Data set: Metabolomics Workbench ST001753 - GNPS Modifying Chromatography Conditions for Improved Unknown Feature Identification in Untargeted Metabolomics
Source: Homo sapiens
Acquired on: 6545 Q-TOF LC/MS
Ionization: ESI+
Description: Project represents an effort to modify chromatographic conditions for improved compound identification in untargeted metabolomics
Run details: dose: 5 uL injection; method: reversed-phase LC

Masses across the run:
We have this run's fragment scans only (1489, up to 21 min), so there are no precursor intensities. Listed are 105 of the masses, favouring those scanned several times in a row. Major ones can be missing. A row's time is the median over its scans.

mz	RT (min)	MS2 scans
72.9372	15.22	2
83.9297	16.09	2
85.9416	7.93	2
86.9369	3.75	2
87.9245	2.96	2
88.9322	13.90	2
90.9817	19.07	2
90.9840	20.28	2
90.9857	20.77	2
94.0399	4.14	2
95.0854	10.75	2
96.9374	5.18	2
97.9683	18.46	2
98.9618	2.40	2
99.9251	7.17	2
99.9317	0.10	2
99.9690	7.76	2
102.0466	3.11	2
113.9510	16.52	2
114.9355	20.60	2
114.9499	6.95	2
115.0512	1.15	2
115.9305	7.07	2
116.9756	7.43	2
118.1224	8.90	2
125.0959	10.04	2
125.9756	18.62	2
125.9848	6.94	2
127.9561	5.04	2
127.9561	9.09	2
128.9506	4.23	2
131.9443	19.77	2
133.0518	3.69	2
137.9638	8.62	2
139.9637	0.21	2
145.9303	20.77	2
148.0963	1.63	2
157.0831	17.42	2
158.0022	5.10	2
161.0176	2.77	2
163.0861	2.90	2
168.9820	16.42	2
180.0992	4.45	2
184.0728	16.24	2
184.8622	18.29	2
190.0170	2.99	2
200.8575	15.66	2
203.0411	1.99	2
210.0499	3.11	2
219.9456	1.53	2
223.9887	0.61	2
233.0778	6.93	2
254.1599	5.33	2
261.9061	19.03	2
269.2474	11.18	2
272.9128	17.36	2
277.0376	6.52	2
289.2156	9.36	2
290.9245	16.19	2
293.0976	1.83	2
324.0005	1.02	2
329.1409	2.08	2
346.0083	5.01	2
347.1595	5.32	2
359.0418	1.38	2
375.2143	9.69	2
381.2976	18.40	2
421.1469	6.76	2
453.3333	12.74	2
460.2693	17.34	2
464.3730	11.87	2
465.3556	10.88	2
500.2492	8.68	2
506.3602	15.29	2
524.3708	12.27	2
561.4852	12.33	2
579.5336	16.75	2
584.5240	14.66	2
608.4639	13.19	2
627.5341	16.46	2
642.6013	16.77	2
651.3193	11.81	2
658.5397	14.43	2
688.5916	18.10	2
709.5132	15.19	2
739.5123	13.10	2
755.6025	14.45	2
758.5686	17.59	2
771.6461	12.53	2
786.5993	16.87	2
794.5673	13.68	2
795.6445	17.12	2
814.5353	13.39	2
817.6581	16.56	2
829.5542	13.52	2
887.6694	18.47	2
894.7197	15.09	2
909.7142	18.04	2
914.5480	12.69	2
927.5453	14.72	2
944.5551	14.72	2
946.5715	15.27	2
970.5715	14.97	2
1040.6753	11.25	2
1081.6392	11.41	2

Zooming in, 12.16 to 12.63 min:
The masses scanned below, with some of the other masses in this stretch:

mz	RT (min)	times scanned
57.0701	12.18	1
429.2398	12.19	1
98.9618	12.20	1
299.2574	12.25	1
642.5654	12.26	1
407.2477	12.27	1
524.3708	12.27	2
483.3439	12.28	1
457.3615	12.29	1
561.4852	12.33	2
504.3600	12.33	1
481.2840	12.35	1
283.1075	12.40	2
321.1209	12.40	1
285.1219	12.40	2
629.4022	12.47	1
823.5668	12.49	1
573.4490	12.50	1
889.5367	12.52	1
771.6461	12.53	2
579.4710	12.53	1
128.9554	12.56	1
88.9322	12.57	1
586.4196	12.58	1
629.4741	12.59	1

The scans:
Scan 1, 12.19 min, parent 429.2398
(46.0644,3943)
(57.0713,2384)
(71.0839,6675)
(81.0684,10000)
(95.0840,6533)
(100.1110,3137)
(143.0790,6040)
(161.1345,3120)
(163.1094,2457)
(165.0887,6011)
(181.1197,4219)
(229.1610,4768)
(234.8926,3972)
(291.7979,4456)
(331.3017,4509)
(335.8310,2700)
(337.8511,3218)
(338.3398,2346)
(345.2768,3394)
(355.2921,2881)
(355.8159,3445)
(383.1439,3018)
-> Fragments with one fitting formula: 100.1110 C6H14N+, 46.0644 C2H8N+. No formula scored well. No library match.

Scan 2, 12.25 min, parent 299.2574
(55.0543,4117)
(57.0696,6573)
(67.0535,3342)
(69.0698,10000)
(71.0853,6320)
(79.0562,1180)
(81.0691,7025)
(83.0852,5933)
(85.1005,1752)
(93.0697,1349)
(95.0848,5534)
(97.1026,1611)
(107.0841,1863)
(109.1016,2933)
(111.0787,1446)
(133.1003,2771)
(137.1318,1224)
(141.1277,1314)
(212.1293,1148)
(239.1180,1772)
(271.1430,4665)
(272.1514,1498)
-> Composition C18H35O3+; not identified further. (p = 1.00).
Fragment ions: 55.0543: C4H7+; 57.0696: C4H9+; 67.0535: C5H7+; 69.0698: C5H9+; 71.0853: C5H11+; 81.0691: C6H9+; 83.0852: C6H11+; 85.1005: C6H13+; 93.0697: C7H9+; 95.0848: C7H11+; 109.1016: C8H13+; 133.1003: C10H13+; 137.1318: C10H17+; 141.1277: C9H17O+

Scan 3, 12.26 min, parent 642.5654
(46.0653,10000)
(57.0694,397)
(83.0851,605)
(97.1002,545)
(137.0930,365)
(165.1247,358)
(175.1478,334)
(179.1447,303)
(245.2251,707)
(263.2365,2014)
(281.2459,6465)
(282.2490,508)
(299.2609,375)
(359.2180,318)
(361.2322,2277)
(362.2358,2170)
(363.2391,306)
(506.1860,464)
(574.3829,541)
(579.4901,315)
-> Ranked ion formulas (unconfirmed): C38H76NO6+, score 0.58. Assuming C38H76NO6+: fragments: 281.2459 C18H33O2+, 263.2365 C18H31O+, 245.2251 C18H29+, 97.1002 C7H13+, 83.0851 C6H11+. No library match.

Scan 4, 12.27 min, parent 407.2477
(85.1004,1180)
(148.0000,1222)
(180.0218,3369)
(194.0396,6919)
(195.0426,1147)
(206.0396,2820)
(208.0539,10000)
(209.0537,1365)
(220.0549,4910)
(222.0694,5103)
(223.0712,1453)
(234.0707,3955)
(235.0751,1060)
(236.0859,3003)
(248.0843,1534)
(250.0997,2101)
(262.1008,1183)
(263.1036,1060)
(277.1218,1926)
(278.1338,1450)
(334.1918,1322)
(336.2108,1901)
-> Fragments with one fitting formula: 85.1004 C6H13+. No formula scored well. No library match.

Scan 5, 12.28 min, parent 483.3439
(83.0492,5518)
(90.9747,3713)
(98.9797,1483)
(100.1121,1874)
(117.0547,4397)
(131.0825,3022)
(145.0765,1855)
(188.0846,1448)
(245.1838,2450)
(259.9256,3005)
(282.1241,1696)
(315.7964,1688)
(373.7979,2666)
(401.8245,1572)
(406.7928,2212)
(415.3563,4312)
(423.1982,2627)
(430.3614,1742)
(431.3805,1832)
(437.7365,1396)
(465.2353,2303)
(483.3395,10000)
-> Fragments with one fitting formula: 117.0547 C5H9O3+, 100.1121 C6H14N+. No formula scored well. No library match.

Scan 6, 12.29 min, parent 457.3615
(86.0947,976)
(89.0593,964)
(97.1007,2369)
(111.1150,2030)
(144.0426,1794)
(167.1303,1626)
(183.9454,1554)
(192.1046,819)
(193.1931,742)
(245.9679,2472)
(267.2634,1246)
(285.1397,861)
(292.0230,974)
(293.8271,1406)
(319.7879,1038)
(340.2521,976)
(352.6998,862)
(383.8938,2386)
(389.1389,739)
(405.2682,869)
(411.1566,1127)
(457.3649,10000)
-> Fragments with one fitting formula: 97.1007 C7H13+, 89.0593 C4H9O2+. Possible markers: 89.0593 (polyethylene glycol unit). No formula scored well. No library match.

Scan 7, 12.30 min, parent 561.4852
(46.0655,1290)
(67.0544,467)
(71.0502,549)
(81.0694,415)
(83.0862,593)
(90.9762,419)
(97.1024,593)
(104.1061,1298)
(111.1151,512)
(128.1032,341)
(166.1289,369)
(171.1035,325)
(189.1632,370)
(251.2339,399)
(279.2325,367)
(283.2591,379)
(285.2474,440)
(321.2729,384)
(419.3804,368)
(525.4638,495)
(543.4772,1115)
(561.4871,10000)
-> Losses from the precursor: 2 H2O to 525.4638. Fragments with one fitting formula: 104.1061 C5H14NO+, 83.0862 C6H11+, 81.0694 C6H9+, 71.0502 C4H7O+, 67.0544 C5H7+, 46.0655 C2H8N+. Possible markers: 104.1061 (choline). No formula scored well. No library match.

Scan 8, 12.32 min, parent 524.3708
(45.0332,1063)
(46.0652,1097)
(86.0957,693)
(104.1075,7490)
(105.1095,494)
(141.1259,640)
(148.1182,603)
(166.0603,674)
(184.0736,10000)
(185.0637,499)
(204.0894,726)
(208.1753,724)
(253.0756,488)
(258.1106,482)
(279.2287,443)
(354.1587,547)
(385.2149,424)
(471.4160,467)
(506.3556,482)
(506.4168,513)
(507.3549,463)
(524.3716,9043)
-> LPC 18:0, C26H54NO7P, [M+H]+; lysophosphatidylcholine by its class-specific fragments.
Fragment ions: 45.0332: C2H5O+; 46.0652: C2H8N+; 86.0957: C5H12N+; 104.1075: C5H14NO+; 184.0736: C5H15NO4P+; 524.3716: C26H55NO7P+ precursor

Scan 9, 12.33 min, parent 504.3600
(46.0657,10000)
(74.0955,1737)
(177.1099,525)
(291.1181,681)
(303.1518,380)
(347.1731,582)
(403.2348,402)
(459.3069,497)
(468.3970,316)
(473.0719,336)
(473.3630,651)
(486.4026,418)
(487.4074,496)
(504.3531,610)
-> Fragments with one fitting formula: 74.0955 C4H12N+, 46.0657 C2H8N+. No formula scored well. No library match.

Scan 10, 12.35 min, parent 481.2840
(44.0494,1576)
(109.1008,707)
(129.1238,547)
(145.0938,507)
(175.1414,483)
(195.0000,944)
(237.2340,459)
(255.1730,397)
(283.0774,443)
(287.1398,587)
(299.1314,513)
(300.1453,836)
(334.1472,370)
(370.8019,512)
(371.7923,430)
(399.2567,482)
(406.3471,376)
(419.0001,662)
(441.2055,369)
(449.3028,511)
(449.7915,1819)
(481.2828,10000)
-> Fragments with one fitting formula: 109.1008 C8H13+, 44.0494 C2H6N+. No formula scored well. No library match.

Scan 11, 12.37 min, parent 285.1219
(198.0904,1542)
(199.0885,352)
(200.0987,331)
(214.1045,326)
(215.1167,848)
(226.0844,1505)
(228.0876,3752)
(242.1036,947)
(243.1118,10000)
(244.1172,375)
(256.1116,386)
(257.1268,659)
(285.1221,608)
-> Likely formula C16H16N2O3 ([M+H]+, ion C16H17N2O3+). (p = 0.75).
Fragment ions: 198.0904: C13H12NO+; 215.1167: C13H15N2O+; 226.0844: C14H12NO2+; 228.0876: C13H12N2O2+•; 243.1118: C14H15N2O2+; 257.1268: C15H17N2O2+; 285.1221: C16H17N2O3+ precursor

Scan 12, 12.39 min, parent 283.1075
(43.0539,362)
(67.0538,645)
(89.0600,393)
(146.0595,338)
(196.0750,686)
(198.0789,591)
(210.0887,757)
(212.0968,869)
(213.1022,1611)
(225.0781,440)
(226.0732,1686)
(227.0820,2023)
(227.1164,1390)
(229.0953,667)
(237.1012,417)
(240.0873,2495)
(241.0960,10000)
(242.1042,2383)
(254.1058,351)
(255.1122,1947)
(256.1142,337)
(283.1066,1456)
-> Likely formula C16H14N2O3 ([M+H]+, ion C16H15N2O3+). A better scan would help confirm this. (p = 0.78).
Fragment ions: 67.0538: C5H7+; 196.0750: C13H10NO+; 213.1022: C13H13N2O+; 226.0732: C13H10N2O2+•; 227.0820: C13H11N2O2+; 227.1164: C14H15N2O+; 229.0953: C13H13N2O2+; 237.1012: C15H13N2O+; 240.0873: C14H12N2O2+•; 241.0960: C14H13N2O2+; 242.1042: C14H14N2O2+•; 255.1122: C15H15N2O2+; 283.1066: C16H15N2O3+ precursor

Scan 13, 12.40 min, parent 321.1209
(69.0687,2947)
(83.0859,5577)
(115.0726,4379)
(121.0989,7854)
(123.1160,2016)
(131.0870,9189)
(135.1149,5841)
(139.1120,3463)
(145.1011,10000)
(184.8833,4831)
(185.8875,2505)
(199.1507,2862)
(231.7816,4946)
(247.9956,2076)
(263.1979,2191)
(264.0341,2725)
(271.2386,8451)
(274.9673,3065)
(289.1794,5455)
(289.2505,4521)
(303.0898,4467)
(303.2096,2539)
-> Fragments with one fitting formula: 145.1011 C11H13+, 83.0859 C6H11+, 69.0687 C5H9+. No formula scored well. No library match.

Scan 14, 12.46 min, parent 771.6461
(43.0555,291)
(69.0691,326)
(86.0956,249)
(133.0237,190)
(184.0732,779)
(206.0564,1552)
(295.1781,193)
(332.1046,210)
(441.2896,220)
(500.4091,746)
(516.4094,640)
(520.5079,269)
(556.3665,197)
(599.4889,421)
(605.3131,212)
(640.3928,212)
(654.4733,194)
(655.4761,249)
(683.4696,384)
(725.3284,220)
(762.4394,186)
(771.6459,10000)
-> Fragments with one fitting formula: 86.0956 C5H12N+, 69.0691 C5H9+. No formula scored well. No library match.

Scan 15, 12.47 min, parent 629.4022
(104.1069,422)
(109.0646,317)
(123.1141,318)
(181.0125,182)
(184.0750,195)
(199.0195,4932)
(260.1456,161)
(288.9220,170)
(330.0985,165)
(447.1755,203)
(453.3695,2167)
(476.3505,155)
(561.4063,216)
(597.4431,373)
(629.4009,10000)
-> Tentative composition C35H58NaO8+. (p = 0.80).
Fragment ions: 109.0646: C7H9O+; 199.0195: C6H8NaO6+; 453.3695: C29H50NaO2+; 629.4009: C35H58NaO8+ precursor

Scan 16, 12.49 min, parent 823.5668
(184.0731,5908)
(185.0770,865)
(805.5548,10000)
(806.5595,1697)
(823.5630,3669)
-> A weak lead: PC 38:6;O, C46H80NO9P, [M+H]+. What was isolated is the M+1 isotope of that ion. (p = 0.57)

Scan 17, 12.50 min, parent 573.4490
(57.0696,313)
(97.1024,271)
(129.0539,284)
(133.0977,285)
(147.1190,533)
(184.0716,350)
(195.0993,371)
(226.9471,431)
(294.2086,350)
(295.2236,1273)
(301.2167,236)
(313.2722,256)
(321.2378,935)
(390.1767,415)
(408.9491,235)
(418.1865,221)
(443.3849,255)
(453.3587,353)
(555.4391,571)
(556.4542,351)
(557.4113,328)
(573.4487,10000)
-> Losses from the precursor: H2O to 555.4391. Ranked ion formulas (unconfirmed): C31H61N2O7+, score 0.66. The first would be C31H60N2O7 as [M+H]+. Assuming C31H61N2O7+: fragments: 557.4113 C30H57N2O7+, 555.4391 C31H59N2O6+, 453.3587 C27H49O5+, 321.2378 C15H33N2O5+, 313.2722 C19H37O3+, 301.2167 C20H29O2+, 295.2236 C13H31N2O5+, 133.0977 C5H13N2O2+, 129.0539 C6H9O3+, 57.0696 C4H9+. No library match.

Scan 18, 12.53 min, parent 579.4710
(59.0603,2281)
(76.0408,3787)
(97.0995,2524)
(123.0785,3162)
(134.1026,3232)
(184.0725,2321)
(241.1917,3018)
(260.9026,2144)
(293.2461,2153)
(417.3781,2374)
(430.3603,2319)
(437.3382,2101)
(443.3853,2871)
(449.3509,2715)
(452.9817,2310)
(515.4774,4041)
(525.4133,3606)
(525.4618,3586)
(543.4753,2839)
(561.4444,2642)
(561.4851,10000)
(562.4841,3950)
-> Fragments with one fitting formula: 59.0603 C2H7N2+. No formula scored well. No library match.

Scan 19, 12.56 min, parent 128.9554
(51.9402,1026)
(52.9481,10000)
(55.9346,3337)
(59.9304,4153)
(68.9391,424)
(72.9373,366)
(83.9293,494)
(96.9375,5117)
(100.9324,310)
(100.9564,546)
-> Likely inorganic or metal-containing ion. (p = 0.80)

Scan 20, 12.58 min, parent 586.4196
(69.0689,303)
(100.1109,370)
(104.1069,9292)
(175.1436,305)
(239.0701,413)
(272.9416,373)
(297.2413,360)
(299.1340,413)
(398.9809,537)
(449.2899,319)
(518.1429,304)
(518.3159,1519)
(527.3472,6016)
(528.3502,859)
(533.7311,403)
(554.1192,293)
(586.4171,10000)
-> Probably LPC O-22:1, C30H62NO6P, as [M+Na]+. (p = 0.81).
Fragment ions: 104.1069: C5H14NO+; 527.3472: C27H53NaO6P+; 586.4171: C30H62NNaO6P+ precursor

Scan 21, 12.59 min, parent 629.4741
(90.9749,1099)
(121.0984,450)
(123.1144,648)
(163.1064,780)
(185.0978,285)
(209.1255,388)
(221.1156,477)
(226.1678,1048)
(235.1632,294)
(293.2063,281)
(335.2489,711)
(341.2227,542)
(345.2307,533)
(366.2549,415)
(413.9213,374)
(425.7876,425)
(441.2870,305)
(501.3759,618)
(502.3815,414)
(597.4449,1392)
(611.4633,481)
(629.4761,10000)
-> Losses from the precursor: H2O to 611.4633, CH4O to 597.4449. Fragments with one fitting formula: 163.1064 C6H15N2O3+. No formula scored well. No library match.

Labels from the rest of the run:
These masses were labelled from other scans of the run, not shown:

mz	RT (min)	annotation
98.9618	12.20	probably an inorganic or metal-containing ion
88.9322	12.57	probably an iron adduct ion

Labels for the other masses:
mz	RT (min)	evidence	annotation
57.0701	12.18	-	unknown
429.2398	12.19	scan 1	unknown
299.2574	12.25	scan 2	C18H35O3+
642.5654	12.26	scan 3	unknown
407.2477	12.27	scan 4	unknown
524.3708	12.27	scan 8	LPC 18:0, C26H54NO7P [M+H]+
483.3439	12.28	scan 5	unknown
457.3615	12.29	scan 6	unknown
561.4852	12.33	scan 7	unknown
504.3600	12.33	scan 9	unknown
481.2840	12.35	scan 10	unknown
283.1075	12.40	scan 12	probably C16H14N2O3 [M+H]+
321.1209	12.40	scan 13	unknown
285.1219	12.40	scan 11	probably C16H16N2O3 [M+H]+
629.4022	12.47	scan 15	tentatively C35H58NaO8+
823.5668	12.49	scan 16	perhaps an isotope peak of C46H81NO9P+
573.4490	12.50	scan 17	unknown
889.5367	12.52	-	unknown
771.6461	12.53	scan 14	unknown
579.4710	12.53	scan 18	unknown
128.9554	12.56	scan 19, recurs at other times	probably an inorganic or metal-containing ion (perhaps background, or a peak's tail)
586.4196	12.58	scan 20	likely LPC O-22:1, C30H62NO6P [M+Na]+
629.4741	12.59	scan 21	unknown